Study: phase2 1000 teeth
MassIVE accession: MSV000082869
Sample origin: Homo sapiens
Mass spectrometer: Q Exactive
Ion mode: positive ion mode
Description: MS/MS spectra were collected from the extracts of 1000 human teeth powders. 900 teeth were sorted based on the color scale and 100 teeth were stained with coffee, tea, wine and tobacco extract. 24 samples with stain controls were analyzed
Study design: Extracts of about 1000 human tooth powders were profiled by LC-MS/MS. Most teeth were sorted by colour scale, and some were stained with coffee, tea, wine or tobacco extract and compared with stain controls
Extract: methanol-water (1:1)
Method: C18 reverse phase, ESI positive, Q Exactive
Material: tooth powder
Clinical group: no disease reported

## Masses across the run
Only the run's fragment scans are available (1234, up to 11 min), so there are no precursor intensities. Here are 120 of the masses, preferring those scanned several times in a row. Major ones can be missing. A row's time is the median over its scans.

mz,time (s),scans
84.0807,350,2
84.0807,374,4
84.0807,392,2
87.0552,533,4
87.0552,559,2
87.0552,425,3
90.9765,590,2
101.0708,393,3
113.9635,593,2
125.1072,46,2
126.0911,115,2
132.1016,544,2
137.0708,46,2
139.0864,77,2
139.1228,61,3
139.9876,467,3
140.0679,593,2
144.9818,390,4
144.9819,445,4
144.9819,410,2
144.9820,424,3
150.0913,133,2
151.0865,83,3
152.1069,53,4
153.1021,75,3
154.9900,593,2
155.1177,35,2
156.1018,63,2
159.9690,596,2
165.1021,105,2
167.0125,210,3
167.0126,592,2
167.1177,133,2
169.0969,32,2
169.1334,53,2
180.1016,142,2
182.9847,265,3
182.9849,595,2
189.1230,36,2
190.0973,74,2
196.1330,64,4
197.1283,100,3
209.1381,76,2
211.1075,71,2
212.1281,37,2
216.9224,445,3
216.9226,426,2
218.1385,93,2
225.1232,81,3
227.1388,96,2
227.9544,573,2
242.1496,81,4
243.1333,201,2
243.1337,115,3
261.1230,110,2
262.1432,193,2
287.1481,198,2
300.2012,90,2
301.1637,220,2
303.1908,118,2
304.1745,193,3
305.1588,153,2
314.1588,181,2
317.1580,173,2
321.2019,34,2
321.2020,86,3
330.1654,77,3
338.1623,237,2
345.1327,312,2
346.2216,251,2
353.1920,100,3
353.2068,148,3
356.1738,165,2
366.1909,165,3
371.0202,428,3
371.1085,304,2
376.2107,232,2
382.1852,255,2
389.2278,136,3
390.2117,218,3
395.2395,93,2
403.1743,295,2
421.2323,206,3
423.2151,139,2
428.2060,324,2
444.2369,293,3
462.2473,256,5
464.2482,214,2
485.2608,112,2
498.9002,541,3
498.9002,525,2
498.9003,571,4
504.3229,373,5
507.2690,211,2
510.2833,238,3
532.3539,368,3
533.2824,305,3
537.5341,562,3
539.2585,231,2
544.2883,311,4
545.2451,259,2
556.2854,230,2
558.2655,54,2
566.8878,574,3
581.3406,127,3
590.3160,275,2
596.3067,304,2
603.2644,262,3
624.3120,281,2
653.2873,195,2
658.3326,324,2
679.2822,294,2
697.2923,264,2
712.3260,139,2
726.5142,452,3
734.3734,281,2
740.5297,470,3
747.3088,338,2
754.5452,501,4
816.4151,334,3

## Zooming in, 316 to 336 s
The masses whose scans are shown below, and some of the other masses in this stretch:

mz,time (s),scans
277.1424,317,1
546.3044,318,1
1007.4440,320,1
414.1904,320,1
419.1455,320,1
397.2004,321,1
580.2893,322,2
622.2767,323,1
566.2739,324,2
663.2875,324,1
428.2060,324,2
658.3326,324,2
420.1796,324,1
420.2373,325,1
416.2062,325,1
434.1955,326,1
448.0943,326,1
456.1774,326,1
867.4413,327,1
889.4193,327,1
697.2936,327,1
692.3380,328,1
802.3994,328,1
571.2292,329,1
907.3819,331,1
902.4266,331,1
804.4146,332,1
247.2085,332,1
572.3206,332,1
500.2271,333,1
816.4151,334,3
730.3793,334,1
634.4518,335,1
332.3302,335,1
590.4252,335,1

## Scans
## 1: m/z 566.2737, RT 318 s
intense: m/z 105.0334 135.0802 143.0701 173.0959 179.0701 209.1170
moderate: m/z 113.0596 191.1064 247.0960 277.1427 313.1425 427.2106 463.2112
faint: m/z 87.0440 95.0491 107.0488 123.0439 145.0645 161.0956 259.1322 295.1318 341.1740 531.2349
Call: Tentative composition C30H41NNaO8+. Another ion of the same compound would help confirm this. Confidence 0.80.
Fragment ions:
- m/z 277.1427 C16H21O4+
- m/z 247.0960 C14H15O4+
- m/z 209.1170 C12H17O3+
- m/z 191.1064 C12H15O2+
- m/z 179.0701 C10H11O3+
- m/z 173.0959 C12H13O+
- m/z 143.0701 C7H11O3+
- m/z 135.0802 C9H11O+
- m/z 123.0439 C7H7O2+
- m/z 113.0596 C6H9O2+
- m/z 107.0488 C7H7O+
- m/z 105.0334 C7H5O+

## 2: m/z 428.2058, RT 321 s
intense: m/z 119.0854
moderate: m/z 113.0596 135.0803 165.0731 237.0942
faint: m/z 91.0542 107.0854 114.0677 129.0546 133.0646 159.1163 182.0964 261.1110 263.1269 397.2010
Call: Tentative composition C24H30NO6+. Confidence 0.69.
Fragment ions:
- m/z 135.0803 C9H11O+
- m/z 119.0854 C9H11+
- m/z 113.0596 C6H9O2+

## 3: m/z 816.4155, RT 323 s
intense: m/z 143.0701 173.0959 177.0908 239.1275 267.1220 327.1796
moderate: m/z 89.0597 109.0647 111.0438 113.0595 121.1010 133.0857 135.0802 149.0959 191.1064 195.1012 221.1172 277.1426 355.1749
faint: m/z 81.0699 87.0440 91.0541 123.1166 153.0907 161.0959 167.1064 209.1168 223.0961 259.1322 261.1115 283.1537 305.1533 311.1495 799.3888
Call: Small ions: 121.1010 C9H13+, 89.0597 C4H9O2+.

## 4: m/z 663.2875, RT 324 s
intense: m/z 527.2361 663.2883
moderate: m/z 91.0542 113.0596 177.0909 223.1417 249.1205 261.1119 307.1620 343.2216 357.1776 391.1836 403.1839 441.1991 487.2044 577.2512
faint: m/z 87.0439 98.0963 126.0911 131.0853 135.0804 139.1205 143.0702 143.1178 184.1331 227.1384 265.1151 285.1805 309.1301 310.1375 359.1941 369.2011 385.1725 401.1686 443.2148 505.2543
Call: Small ions: 91.0542 C7H7+, 87.0439 C4H7O2+. Commonly read as 91.0542 (benzyl or tropylium), though other structures fit.

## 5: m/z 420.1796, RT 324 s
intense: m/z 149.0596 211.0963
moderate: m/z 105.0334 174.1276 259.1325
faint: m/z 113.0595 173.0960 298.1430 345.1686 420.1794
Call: Tentative composition C25H26NO5+. Confidence 0.52.
Fragment ions:
- m/z 420.1794 C25H26NO5+ (precursor)
- m/z 259.1325 C16H19O3+
- m/z 211.0963 C11H15O4+
- m/z 174.1276 C12H16N+
- m/z 149.0596 C9H9O2+
- m/z 105.0334 C7H5O+

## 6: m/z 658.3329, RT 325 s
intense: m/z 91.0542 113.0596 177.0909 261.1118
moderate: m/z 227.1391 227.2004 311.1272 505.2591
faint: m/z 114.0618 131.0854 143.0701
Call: Formula candidates: C32H53NO11P+, score 0.10. Small ions: 91.0542 C7H7+. Commonly read as 91.0542 (benzyl or tropylium), though other structures fit.

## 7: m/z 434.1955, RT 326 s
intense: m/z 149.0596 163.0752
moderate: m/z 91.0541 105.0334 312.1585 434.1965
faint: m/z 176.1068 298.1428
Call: Formula candidates: C26H28NO5+, score 0.60. If right, neutral C26H27NO5, [M+H]+. Under C26H28NO5+: fragment formulas: 312.1585 C19H22NO3+, 298.1428 C18H20NO3+, 163.0752 C10H11O2+, 149.0596 C9H9O2+, 105.0334 C7H5O+, 91.0541 C7H7+.

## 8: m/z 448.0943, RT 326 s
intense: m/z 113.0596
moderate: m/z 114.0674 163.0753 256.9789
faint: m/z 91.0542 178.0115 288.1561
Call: No annotation.

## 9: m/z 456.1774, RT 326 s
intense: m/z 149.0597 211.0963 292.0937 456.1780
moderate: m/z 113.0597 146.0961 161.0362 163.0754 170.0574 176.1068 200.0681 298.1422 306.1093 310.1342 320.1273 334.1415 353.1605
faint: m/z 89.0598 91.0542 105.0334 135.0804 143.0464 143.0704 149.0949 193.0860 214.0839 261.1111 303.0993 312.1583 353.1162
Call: Formula candidates: C21H31NO8P+, score 0.17. Small ions: 146.0961 C10H12N+, 91.0542 C7H7+.

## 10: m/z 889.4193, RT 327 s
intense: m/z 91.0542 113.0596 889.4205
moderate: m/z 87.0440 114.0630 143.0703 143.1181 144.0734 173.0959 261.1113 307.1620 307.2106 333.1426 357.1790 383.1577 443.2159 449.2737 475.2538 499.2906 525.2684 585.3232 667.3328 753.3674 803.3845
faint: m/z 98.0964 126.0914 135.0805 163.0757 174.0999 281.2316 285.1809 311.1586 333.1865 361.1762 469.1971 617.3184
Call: Small ions: 143.1181 C7H15N2O+, 91.0542 C7H7+, 87.0440 C4H7O2+. Commonly read as 91.0542 (benzyl or tropylium), though other structures fit.

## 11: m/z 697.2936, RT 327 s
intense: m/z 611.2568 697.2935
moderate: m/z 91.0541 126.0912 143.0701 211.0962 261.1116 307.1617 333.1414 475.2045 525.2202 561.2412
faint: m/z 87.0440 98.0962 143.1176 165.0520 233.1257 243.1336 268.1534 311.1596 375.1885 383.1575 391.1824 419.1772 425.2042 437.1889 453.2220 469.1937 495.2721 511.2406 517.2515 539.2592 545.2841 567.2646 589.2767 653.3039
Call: Small ions: 98.0962 C6H12N+, 91.0541 C7H7+, 87.0440 C4H7O2+. Commonly read as 91.0541 (benzyl or tropylium), though other structures fit.

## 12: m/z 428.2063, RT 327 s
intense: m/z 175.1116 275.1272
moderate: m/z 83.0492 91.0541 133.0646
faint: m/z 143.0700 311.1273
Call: Formula candidates: C24H30NO6+, score 0.72. Under C24H30NO6+: assigned ions: 311.1273 C19H19O4+, 275.1272 C16H19O4+, 175.1116 C12H15O+, 133.0646 C9H9O+, 91.0541 C7H7+, 83.0492 C5H7O+.

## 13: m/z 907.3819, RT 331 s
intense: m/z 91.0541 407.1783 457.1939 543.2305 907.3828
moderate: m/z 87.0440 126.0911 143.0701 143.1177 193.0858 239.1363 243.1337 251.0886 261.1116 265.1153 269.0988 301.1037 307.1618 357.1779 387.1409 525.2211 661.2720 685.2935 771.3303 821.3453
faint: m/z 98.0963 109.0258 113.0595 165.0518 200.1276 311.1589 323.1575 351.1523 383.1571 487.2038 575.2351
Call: Small ions: 98.0963 C6H12N+, 91.0541 C7H7+, 87.0440 C4H7O2+. Commonly read as 91.0541 (benzyl or tropylium), though other structures fit.

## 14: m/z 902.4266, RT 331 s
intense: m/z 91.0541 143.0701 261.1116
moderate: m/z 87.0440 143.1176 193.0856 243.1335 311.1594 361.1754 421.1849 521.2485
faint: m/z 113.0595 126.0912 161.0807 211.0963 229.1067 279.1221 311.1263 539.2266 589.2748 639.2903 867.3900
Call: Small ions: 91.0541 C7H7+, 87.0440 C4H7O2+. Commonly read as 91.0541 (benzyl or tropylium), though other structures fit.

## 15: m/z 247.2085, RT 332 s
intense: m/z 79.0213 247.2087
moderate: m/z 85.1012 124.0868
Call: Composition C14H31OS+; not identified further. Confidence 0.96.
Fragment ions:
- m/z 247.2087 C14H31OS+ (precursor)
- m/z 85.1012 C6H13+
- m/z 79.0213 C2H7OS+

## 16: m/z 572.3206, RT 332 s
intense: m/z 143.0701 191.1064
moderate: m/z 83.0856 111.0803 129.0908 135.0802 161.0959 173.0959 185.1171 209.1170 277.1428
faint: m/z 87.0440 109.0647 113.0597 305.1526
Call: Level 3: related to the [M+NH4]+ ion of {(Propane-2,2-diyl)bis[(4,1-phenylene)oxy]-2-hydroxypropane-3,1-diyl} bis(2-methylprop-2-enoate), C=C(C)C(=O)OCC(O)COc1ccc(C(C)(C)c2ccc(OCC(O)COC(=O)C(=C)C)cc2)cc1, with +C3H6 (+42.0470 Da). That gives C32H42O8 ([M+NH4]+). The formula is firmer than the structure.
Fragment ions:
- m/z 305.1526 C21H21O2+
- m/z 209.1170 C12H17O3+
- m/z 191.1064 C12H15O2+
- m/z 185.1171 C10H17O3+
- m/z 173.0959 C12H13O+
- m/z 161.0959 C11H13O+
- m/z 143.0701 C7H11O3+
- m/z 135.0802 C9H11O+
- m/z 129.0908 C7H13O2+
- m/z 111.0803 C7H11O+
- m/z 87.0440 C4H7O2+

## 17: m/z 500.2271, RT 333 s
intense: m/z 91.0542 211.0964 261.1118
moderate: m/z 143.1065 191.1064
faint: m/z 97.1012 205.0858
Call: Formula candidates: C27H34NO8+, score 0.44. Small ions: 91.0542 C7H7+. Commonly read as 91.0542 (benzyl or tropylium), though other structures fit.

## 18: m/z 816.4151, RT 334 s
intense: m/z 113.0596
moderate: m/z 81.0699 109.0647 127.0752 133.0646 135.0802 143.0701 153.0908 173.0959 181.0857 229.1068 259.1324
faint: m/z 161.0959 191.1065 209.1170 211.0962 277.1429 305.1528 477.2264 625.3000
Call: Tentative composition C43H62NO14+. Confidence 0.53.
Fragment ions:
- m/z 625.3000 C35H45O10+
- m/z 259.1324 C16H19O3+
- m/z 229.1068 C11H17O5+
- m/z 209.1170 C12H17O3+
- m/z 191.1065 C12H15O2+
- m/z 181.0857 C10H13O3+
- m/z 173.0959 C12H13O+
- m/z 153.0908 C9H13O2+
- m/z 143.0701 C7H11O3+
- m/z 135.0802 C9H11O+
- m/z 133.0646 C9H9O+
- m/z 127.0752 C7H11O2+
- m/z 113.0596 C6H9O2+
- m/z 109.0647 C7H9O+
- m/z 81.0699 C6H9+

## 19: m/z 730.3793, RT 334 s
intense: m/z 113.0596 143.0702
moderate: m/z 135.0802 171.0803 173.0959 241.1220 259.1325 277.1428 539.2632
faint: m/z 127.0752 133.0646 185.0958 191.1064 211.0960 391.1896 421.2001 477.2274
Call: Tentative composition C39H56NO12+. Confidence 0.58.
Fragment ions:
- m/z 539.2632 C31H39O8+
- m/z 277.1428 C16H21O4+
- m/z 259.1325 C16H19O3+
- m/z 241.1220 C16H17O2+
- m/z 191.1064 C12H15O2+
- m/z 173.0959 C12H13O+
- m/z 171.0803 C12H11O+
- m/z 143.0702 C7H11O3+
- m/z 135.0802 C9H11O+
- m/z 133.0646 C9H9O+
- m/z 113.0596 C6H9O2+
Candidates for C39H52O12 [M+NH4]+, with the chance of each:
- C=C(C)C(=O)OCCOCCCC(=O)OCCOc1ccc(C(C)(C)c2ccc(OCCOC(=O)CCCOCCOC(=O)C(=C)C)cc2)cc1, p=38%
- not listed, p=62%

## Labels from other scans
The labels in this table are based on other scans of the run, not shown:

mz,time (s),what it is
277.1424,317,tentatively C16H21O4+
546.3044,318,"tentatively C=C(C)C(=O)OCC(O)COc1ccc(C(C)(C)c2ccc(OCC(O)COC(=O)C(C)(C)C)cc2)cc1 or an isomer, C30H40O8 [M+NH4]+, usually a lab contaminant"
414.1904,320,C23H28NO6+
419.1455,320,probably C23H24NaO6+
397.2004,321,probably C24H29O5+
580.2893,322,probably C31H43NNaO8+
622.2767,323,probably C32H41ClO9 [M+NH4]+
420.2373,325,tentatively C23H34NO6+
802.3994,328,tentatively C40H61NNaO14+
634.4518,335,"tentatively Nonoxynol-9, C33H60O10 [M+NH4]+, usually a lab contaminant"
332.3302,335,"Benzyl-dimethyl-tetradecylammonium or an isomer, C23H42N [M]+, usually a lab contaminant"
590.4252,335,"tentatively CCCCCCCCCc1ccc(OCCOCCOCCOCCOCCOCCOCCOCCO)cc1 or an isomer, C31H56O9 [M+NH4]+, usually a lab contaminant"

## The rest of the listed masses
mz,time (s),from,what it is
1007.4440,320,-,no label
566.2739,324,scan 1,tentatively C30H41NNaO8+
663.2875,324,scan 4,no label
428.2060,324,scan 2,tentatively C24H30NO6+
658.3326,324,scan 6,no label
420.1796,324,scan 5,tentatively C25H26NO5+
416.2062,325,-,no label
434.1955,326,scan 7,no label
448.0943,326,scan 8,no label
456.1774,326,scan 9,no label
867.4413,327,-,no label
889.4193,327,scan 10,no label
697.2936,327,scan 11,no label
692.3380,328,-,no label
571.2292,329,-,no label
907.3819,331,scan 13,no label
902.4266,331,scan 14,no label
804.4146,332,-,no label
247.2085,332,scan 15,C14H31OS+
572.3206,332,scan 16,probably C32H42O8 [M+NH4]+
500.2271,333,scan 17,no label
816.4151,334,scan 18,tentatively C43H62NO14+
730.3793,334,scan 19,tentatively C39H56NO12+